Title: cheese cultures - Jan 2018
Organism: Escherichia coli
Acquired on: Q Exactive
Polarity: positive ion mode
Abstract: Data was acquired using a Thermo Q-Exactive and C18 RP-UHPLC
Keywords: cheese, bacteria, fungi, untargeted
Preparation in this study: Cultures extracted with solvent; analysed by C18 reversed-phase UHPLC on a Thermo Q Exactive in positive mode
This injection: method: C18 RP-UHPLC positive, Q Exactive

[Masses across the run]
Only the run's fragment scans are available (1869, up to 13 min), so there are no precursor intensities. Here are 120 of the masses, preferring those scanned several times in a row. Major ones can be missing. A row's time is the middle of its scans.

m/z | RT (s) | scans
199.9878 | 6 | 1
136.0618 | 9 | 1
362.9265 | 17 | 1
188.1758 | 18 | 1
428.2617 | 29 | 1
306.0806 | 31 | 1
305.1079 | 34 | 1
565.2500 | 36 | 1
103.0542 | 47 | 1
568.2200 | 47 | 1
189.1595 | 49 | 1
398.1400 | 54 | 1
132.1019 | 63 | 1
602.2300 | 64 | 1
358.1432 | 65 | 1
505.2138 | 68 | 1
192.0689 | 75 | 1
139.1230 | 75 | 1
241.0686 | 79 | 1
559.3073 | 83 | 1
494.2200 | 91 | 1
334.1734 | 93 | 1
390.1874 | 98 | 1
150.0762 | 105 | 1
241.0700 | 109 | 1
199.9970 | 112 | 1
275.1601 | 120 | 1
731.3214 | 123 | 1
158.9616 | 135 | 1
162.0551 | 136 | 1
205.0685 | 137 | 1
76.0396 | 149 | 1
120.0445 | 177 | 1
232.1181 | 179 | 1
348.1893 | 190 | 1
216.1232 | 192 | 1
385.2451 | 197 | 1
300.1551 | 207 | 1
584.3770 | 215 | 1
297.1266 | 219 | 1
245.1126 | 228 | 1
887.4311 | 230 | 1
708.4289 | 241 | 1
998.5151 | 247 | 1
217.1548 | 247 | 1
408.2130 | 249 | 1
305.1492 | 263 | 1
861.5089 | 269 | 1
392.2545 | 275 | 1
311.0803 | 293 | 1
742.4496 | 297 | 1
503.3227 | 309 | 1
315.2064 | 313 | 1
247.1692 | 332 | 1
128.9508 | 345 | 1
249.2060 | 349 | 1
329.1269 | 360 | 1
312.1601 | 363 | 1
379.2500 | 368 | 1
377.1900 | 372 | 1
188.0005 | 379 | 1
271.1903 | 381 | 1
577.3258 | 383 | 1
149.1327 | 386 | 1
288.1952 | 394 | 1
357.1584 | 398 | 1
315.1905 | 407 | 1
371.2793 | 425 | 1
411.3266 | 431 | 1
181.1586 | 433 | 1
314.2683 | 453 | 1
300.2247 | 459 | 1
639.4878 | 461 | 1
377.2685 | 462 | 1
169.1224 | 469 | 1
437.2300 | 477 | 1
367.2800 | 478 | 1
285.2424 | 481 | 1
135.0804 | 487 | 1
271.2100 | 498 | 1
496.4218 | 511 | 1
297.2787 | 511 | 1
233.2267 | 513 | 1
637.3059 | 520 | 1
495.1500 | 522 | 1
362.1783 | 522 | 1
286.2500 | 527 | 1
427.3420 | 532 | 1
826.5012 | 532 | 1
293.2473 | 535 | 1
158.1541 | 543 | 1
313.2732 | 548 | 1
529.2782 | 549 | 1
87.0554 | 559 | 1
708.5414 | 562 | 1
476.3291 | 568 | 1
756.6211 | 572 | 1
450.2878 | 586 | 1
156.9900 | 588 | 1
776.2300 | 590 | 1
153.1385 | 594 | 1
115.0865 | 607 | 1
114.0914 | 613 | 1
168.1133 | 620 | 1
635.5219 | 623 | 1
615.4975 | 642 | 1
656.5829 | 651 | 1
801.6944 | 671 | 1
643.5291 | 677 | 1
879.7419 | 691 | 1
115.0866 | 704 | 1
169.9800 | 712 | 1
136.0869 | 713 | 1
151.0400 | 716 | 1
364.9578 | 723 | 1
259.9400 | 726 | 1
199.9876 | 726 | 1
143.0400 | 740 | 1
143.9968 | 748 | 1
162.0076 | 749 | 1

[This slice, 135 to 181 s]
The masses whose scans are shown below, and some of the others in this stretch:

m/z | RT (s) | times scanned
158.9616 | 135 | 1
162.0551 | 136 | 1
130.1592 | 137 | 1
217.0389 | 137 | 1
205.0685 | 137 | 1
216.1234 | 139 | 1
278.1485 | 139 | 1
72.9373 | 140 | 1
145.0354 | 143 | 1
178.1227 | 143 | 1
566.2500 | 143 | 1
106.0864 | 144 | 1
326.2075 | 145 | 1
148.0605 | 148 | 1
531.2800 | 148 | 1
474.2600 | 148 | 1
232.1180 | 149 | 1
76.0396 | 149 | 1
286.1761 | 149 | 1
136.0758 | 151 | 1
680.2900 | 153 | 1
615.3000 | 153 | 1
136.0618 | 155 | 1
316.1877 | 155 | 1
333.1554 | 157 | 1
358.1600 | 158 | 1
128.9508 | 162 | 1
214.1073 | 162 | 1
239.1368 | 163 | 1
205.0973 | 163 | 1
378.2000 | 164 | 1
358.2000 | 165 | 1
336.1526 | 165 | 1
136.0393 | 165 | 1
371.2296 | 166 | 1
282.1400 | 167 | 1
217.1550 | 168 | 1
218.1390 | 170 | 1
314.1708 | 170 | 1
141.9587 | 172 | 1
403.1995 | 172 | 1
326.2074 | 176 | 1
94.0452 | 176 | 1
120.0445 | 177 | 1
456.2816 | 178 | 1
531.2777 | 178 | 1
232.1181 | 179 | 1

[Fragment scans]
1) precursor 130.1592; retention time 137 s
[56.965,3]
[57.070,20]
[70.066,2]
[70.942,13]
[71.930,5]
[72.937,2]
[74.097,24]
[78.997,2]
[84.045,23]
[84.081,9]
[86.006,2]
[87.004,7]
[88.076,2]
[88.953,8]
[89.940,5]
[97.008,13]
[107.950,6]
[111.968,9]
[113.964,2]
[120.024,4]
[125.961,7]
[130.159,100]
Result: Ion formula C8H20N+; adduct and structure open.

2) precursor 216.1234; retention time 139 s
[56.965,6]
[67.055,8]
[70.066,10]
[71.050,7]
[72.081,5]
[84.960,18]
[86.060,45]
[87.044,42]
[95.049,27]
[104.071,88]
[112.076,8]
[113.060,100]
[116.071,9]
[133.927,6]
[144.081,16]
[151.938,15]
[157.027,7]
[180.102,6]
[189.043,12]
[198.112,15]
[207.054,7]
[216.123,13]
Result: Ion formula C10H18NO4+; adduct and structure open.
Peak assignments:
- m/z 67.055 C5H7+
- m/z 70.066 C4H8N+
- m/z 71.050 C4H7O+
- m/z 72.081 C4H10N+
- m/z 86.060 C4H8NO+
- m/z 87.044 C4H7O2+
- m/z 95.049 C6H7O+
- m/z 104.071 C4H10NO2+
- m/z 112.076 C6H10NO+
- m/z 113.060 C6H9O2+
- m/z 116.071 C5H10NO2+
- m/z 144.081 C10H10N+
- m/z 180.102 C10H14NO2+ (2 H2O lost)
- m/z 198.112 C10H16NO3+ (H2O lost)
- m/z 216.123 C10H18NO4+ precursor

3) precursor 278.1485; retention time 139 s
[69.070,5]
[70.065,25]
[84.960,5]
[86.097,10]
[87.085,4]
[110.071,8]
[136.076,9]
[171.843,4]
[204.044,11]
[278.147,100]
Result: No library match. No confident formula. By mass alone: 136.076 C8H10NO+, 110.071 C5H8N3+, 86.097 C5H12N+, 70.065 C4H8N+, 69.070 C5H9+. Possible markers: 136.076 (tyrosine immonium), 110.071 (histidine immonium), 86.097 (leucine or isoleucine immonium).

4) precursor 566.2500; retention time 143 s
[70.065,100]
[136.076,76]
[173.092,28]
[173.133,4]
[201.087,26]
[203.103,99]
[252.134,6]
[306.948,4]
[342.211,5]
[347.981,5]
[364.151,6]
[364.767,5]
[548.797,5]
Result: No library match. Candidate ion formulas, none certain: C30H36N3O8+, score 0.19. By mass alone: 173.092 C7H13N2O3+, 136.076 C8H10NO+, 70.065 C4H8N+. Possible markers: 136.076 (tyrosine immonium), 70.065 (proline immonium).

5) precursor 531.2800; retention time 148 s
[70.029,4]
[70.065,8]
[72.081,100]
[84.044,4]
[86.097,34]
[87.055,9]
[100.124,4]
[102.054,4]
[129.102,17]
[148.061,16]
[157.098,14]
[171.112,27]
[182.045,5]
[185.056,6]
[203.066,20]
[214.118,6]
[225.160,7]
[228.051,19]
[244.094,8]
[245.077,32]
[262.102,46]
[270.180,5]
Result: Ion C22H39N6O9+, likely [M+H]+ of C22H38N6O9; structure open. Class: Polypeptides.
Peak assignments:
- m/z 70.029 C3H4NO+
- m/z 70.065 C4H8N+
- m/z 72.081 C4H10N+
- m/z 84.044 C4H6NO+
- m/z 86.097 C5H12N+
- m/z 87.055 C3H7N2O+
- m/z 102.054 C4H8NO2+
- m/z 129.102 C6H13N2O+
- m/z 148.061 C5H10NO4+
- m/z 157.098 C7H13N2O2+
- m/z 171.112 C8H15N2O2+
- m/z 182.045 C8H8NO4+
- m/z 185.056 C7H9N2O4+
- m/z 203.066 C7H11N2O5+
- m/z 214.118 C9H16N3O3+
- m/z 225.160 C12H21N2O2+
- m/z 244.094 C9H14N3O5+
- m/z 245.077 C9H13N2O6+

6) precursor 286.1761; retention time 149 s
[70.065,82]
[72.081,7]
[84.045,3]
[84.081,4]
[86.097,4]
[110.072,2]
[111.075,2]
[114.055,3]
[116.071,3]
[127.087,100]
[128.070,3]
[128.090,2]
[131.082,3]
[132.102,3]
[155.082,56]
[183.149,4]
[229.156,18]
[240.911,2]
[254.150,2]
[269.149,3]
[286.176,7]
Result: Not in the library, but it fragments like diprotin A (CCC(C)C(N)C(=O)N1CCCC1C(=O)NC(C(=O)O)C(C)CC) offset by -56.0626 = -C4H8. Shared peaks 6, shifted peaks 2. Formula C13H23N3O4, [M+H]+. The formula is firmer than the structure.
Peak assignments:
- m/z 70.065 C4H8N+
- m/z 72.081 C4H10N+
- m/z 84.045 C4H6NO+
- m/z 84.081 C5H10N+
- m/z 86.097 C5H12N+
- m/z 116.071 C5H10NO2+
- m/z 127.087 C6H11N2O+
- m/z 132.102 C6H14NO2+
- m/z 155.082 C7H11N2O2+
- m/z 183.149 C10H19N2O+
- m/z 286.176 C13H24N3O4+ precursor

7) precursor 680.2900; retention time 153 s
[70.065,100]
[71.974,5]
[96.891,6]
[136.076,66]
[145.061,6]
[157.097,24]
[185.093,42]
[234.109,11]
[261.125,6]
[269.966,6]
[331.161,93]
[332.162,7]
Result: Ion formula C29H42N7O12+; adduct and structure open. Class: Polypeptides.
Peak assignments:
- m/z 70.065 C4H8N+
- m/z 136.076 C8H10NO+
- m/z 145.061 C5H9N2O3+
- m/z 157.097 C7H13N2O2+
- m/z 185.093 C8H13N2O3+
- m/z 261.125 C14H17N2O3+

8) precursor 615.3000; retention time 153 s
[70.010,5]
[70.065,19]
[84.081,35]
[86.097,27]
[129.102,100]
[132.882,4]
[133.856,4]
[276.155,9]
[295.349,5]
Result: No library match. No confident formula. By mass alone: 129.102 C6H13N2O+, 86.097 C5H12N+, 84.081 C5H10N+, 70.065 C4H8N+. Possible markers: 86.097 (leucine or isoleucine immonium), 84.081 (lysine or pipecolate immonium), 70.065 (proline immonium).

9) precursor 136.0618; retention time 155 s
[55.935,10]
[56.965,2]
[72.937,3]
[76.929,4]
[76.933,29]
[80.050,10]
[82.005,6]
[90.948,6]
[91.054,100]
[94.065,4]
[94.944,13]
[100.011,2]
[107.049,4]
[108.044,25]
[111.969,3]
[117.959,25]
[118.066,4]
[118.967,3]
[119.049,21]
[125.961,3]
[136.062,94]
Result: Ion formula probably C5H6N5+.

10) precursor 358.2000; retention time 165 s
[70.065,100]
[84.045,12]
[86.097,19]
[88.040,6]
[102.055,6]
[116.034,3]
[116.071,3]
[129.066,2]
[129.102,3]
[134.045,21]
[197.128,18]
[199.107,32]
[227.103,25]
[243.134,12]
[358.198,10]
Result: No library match. No confident formula. By mass alone: 102.055 C4H8NO2+, 88.040 C3H6NO2+, 86.097 C5H12N+, 84.045 C4H6NO+, 70.065 C4H8N+. Possible markers: 86.097 (leucine or isoleucine immonium), 70.065 (proline immonium).

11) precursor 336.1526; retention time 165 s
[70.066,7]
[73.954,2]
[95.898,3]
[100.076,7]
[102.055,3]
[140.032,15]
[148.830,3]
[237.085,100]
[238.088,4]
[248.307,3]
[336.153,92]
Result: Ion C14H23N3NaO5+, likely [M+Na]+ of C14H23N3O5; structure open. This ion alone may not settle the call.
Peak assignments:
- m/z 70.066 C4H8N+
- m/z 100.076 C5H10NO+
- m/z 140.032 C4H7NNaO3+
- m/z 237.085 C9H14N2NaO4+ (C5H9NO lost)
- m/z 336.153 C14H23N3NaO5+ precursor

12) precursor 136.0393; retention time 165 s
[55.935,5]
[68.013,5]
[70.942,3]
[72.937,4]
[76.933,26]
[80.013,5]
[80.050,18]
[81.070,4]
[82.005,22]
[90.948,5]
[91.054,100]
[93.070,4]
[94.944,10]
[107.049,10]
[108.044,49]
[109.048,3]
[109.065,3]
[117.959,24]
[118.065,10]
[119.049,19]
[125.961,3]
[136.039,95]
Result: Ion formula C7H6NO2+; adduct and structure open.

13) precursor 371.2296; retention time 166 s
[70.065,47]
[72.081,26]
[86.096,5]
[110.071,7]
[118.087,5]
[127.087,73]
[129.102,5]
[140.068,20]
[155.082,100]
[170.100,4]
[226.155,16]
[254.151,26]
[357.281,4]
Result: Ion C17H31N4O5+, likely [M+H]+ of C17H30N4O5; structure open. Class: Polypeptides.
Peak assignments:
- m/z 70.065 C4H8N+
- m/z 72.081 C4H10N+
- m/z 86.096 C5H12N+
- m/z 110.071 C5H8N3+
- m/z 118.087 C5H12NO2+
- m/z 127.087 C6H11N2O+
- m/z 129.102 C6H13N2O+
- m/z 140.068 C5H8N4O+•
- m/z 155.082 C7H11N2O2+
- m/z 226.155 C11H20N3O2+
Chance of each structure for C17H30N4O5 [M+H]+:
- CC(C)C(NC(=O)C(NC(=O)C1CCCN1C(=O)CN)C(C)C)C(=O)O (in silico), p=0.22
- other, p=0.78

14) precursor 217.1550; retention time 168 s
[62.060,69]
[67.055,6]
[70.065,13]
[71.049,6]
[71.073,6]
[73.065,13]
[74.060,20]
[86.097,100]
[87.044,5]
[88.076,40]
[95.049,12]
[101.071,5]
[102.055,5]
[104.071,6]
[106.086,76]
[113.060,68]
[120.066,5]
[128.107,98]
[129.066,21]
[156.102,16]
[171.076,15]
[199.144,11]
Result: Ion formula probably C10H21N2O3+. Class: Carboxylic acids and derivatives.
Peak assignments:
- m/z 62.060 C2H8NO+
- m/z 67.055 C5H7+
- m/z 70.065 C4H8N+
- m/z 71.049 C4H7O+
- m/z 73.065 C4H9O+
- m/z 74.060 C3H8NO+
- m/z 86.097 C5H12N+
- m/z 87.044 C4H7O2+
- m/z 88.076 C4H10NO+
- m/z 95.049 C6H7O+
- m/z 101.071 C4H9N2O+
- m/z 102.055 C4H8NO2+
- m/z 104.071 C4H10NO2+
- m/z 106.086 C4H12NO2+
- m/z 113.060 C6H9O2+
- m/z 120.066 C4H10NO3+ (C6H11N lost)
- m/z 128.107 C7H14NO+ (C3H7NO2 lost)
- m/z 129.066 C5H9N2O2+ (C5H12O lost)
- m/z 156.102 C8H14NO2+ (C2H7NO lost)
- m/z 199.144 C10H19N2O2+ (H2O lost)

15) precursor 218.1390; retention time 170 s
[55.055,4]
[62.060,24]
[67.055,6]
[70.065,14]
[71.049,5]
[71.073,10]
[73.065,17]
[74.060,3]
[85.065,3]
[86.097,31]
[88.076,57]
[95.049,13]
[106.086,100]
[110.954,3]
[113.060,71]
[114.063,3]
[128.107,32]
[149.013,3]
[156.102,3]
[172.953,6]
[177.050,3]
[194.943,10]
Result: Ion formula C10H20NO4+; adduct and structure open.
Peak assignments:
- m/z 55.055 C4H7+
- m/z 62.060 C2H8NO+
- m/z 67.055 C5H7+
- m/z 70.065 C4H8N+
- m/z 71.049 C4H7O+
- m/z 73.065 C4H9O+
- m/z 86.097 C5H12N+
- m/z 88.076 C4H10NO+
- m/z 95.049 C6H7O+
- m/z 106.086 C4H12NO2+
- m/z 113.060 C6H9O2+
- m/z 128.107 C7H14NO+ (C3H6O3 lost)

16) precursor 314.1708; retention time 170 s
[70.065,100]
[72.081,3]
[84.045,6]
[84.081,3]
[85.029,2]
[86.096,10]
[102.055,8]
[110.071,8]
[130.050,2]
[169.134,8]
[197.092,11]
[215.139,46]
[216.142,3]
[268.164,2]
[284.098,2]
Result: Appears at about the same time as scan 11, and the two masses fit one molecule, C14H23N3O5, as [M+Na]+ there and [M+H]+ here. The ion is then C14H24N3O5+.
Peak assignments:
- m/z 70.065 C4H8N+
- m/z 84.045 C4H6NO+
- m/z 86.096 C5H12N+
- m/z 102.055 C4H8NO2+
- m/z 110.071 C5H8N3+
- m/z 169.134 C9H17N2O+
- m/z 197.092 C9H13N2O3+
- m/z 215.139 C10H19N2O3+ (C4H5NO2 lost)

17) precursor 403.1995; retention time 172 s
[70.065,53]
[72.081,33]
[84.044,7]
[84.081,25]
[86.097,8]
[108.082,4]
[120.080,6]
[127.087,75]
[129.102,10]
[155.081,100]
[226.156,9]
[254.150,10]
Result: Ion C17H31N4O5S+, likely [M+H]+ of C17H30N4O5S; structure open. Class: Polypeptides.
Peak assignments:
- m/z 70.065 C4H8N+
- m/z 72.081 C4H10N+
- m/z 84.044 C4H6NO+
- m/z 84.081 C5H10N+
- m/z 86.097 C5H12N+
- m/z 120.080 C8H10N+
- m/z 127.087 C6H11N2O+
- m/z 129.102 C6H13N2O+
- m/z 155.081 C7H11N2O2+
- m/z 254.150 C12H20N3O3+
Chance of each structure for C17H30N4O5S [M+H]+:
- CSCCC(NC(=O)C(NC(=O)C1CCCN1C(=O)CN)C(C)C)C(=O)O (in silico), p=0.12
- CSCCC(NC(=O)C(NC(=O)CNC(=O)C1CCCN1)C(C)C)C(=O)O (in silico), p=0.06
- other, p=0.82

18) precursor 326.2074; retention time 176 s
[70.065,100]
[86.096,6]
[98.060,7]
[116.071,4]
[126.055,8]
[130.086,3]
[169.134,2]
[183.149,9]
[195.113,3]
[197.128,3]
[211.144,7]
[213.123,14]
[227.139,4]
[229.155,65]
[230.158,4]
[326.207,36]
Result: Ion C16H28N3O4+, likely [M+H]+ of C16H27N3O4; structure open.
Peak assignments:
- m/z 70.065 C4H8N+
- m/z 86.096 C5H12N+
- m/z 98.060 C5H8NO+
- m/z 126.055 C6H8NO2+
- m/z 183.149 C10H19N2O+
- m/z 211.144 C11H19N2O2+
- m/z 213.123 C10H17N2O3+
- m/z 229.155 C11H21N2O3+ (C5H7NO lost)
- m/z 326.207 C16H28N3O4+ precursor
Chance of each structure for C16H27N3O4 [M+H]+:
- Pro-Ile-Pro, CCC(C)C(NC(=O)C1CCCN1)C(=O)N1CCCC1C(=O)O, p=0.15
- Ile-Pro-Pro, CCC(C)C(N)C(=O)N1CCCC1C(=O)N1CCCC1C(=O)O, p=0.08
- Pro-Leu-Pro, CC(C)CC(NC(=O)C1CCCN1)C(=O)N1CCCC1C(=O)O, p=0.07
- other, p=0.70

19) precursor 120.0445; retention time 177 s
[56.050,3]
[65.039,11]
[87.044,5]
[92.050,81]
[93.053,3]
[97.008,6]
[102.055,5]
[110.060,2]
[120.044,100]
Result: Likely 2-Aminobenzoic acid, Nc1ccccc1C(=O)O (C7H7NO2, [M+H-H2O]+).
Peak assignments:
- m/z 65.039 C5H5+ (C2HNO lost)
- m/z 92.050 C6H6N+ (CO lost)
- m/z 120.044 C7H6NO+ precursor
Chance of each structure for C7H7NO2 [M+H-H2O]+:
- 2-Aminobenzoic acid, Nc1ccccc1C(=O)O, p=0.76
- other, p=0.24

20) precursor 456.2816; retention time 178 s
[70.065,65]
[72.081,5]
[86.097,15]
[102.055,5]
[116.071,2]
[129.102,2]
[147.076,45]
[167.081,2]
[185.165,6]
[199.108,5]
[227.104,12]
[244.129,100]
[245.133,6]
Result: Ion formula C21H38N5O6+; adduct and structure open.
Peak assignments:
- m/z 70.065 C4H8N+
- m/z 72.081 C4H10N+
- m/z 86.097 C5H12N+
- m/z 102.055 C4H8NO2+
- m/z 147.076 C5H11N2O3+
- m/z 185.165 C10H21N2O+
- m/z 199.108 C9H15N2O3+
- m/z 227.104 C10H15N2O4+
- m/z 244.129 C10H18N3O4+

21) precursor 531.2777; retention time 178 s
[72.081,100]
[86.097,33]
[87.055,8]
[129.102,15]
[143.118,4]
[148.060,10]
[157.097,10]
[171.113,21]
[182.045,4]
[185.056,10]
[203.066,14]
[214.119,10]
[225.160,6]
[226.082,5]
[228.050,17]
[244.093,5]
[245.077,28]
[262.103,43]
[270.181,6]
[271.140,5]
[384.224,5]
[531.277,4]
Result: Ion C22H39N6O9+, likely [M+H]+ of C22H38N6O9; structure open. Class: Polypeptides.
Peak assignments:
- m/z 72.081 C4H10N+
- m/z 86.097 C5H12N+
- m/z 87.055 C3H7N2O+
- m/z 129.102 C6H13N2O+
- m/z 148.060 C5H10NO4+
- m/z 157.097 C7H13N2O2+
- m/z 171.113 C8H15N2O2+
- m/z 182.045 C8H8NO4+
- m/z 185.056 C7H9N2O4+
- m/z 203.066 C7H11N2O5+
- m/z 214.119 C9H16N3O3+
- m/z 225.160 C12H21N2O2+
- m/z 226.082 C9H12N3O4+
- m/z 228.050 C9H10NO6+
- m/z 244.093 C9H14N3O5+
- m/z 245.077 C9H13N2O6+
- m/z 262.103 C9H16N3O6+
- m/z 270.181 C13H24N3O3+
- m/z 531.277 C22H39N6O9+ precursor

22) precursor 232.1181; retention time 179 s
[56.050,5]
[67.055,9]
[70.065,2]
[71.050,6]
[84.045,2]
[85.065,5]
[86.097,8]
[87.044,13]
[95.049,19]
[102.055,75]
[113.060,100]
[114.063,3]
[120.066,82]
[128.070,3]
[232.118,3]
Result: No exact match. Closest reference: Thr-C5:0, CCCCC(=O)NC(C(=O)O)C(C)O ([M+H]+ 204.1230), shifted by +27.9949 (+CO). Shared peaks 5, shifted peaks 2. Likely C10H17NO5, observed as [M+H]+. Treat the relationship as a lead only.
Peak assignments:
- m/z 56.050 C3H6N+
- m/z 84.045 C4H6NO+
- m/z 85.065 C5H9O+
- m/z 87.044 C4H7O2+
- m/z 102.055 C4H8NO2+
- m/z 113.060 C6H9O2+
- m/z 120.066 C4H10NO3+
- m/z 232.118 C10H18NO5+ precursor

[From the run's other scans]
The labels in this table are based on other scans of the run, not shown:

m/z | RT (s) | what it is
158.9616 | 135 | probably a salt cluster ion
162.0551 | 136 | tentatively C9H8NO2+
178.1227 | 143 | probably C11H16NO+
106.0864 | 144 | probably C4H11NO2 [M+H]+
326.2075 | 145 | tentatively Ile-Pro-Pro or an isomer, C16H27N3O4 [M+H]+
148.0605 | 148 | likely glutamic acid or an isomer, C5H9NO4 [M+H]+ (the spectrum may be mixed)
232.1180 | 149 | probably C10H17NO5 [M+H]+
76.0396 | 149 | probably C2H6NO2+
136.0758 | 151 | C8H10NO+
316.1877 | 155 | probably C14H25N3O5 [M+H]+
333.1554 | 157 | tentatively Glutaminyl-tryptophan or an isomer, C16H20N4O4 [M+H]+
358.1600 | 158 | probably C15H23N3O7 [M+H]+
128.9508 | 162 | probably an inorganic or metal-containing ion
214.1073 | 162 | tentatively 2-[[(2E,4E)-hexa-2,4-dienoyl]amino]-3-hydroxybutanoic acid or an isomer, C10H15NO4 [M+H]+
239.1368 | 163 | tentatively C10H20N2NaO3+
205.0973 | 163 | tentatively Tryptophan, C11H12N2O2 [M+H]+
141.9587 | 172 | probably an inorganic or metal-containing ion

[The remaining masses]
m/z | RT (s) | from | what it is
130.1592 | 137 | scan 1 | probably C8H20N+
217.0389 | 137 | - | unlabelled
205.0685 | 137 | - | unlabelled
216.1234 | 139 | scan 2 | C10H18NO4+
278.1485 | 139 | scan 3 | unlabelled
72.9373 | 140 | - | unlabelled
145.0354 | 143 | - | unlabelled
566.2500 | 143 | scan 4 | unlabelled
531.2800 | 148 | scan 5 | probably C22H38N6O9 [M+H]+
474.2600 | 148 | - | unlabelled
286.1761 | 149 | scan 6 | probably C13H23N3O4 [M+H]+
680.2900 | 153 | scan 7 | C29H42N7O12+
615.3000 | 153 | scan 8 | unlabelled
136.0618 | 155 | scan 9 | tentatively C5H6N5+
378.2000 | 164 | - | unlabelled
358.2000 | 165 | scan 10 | unlabelled
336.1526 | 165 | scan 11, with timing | probably [M+Na]+ of the molecule that gives 314.1708 (C14H23N3O5)
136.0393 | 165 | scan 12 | probably C7H6NO2+
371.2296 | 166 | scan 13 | probably C17H30N4O5 [M+H]+
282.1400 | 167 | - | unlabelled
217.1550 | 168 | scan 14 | tentatively C10H21N2O3+
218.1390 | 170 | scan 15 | C10H20NO4+
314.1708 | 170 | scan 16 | probably C14H23N3O5 [M+H]+
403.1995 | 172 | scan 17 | probably C17H30N4O5S [M+H]+
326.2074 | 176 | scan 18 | probably C16H27N3O4 [M+H]+
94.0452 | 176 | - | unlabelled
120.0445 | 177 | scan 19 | likely 2-Aminobenzoic acid, C7H7NO2 [M+H-H2O]+
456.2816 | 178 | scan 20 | C21H38N5O6+
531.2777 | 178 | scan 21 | probably C22H38N6O9 [M+H]+
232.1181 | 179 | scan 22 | probably C10H17NO5 [M+H]+

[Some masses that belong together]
- At 170 s, 2 masses probably come from one molecule, C14H23N3O5: 314.1708 [M+H]+ and 336.1526 [M+Na]+.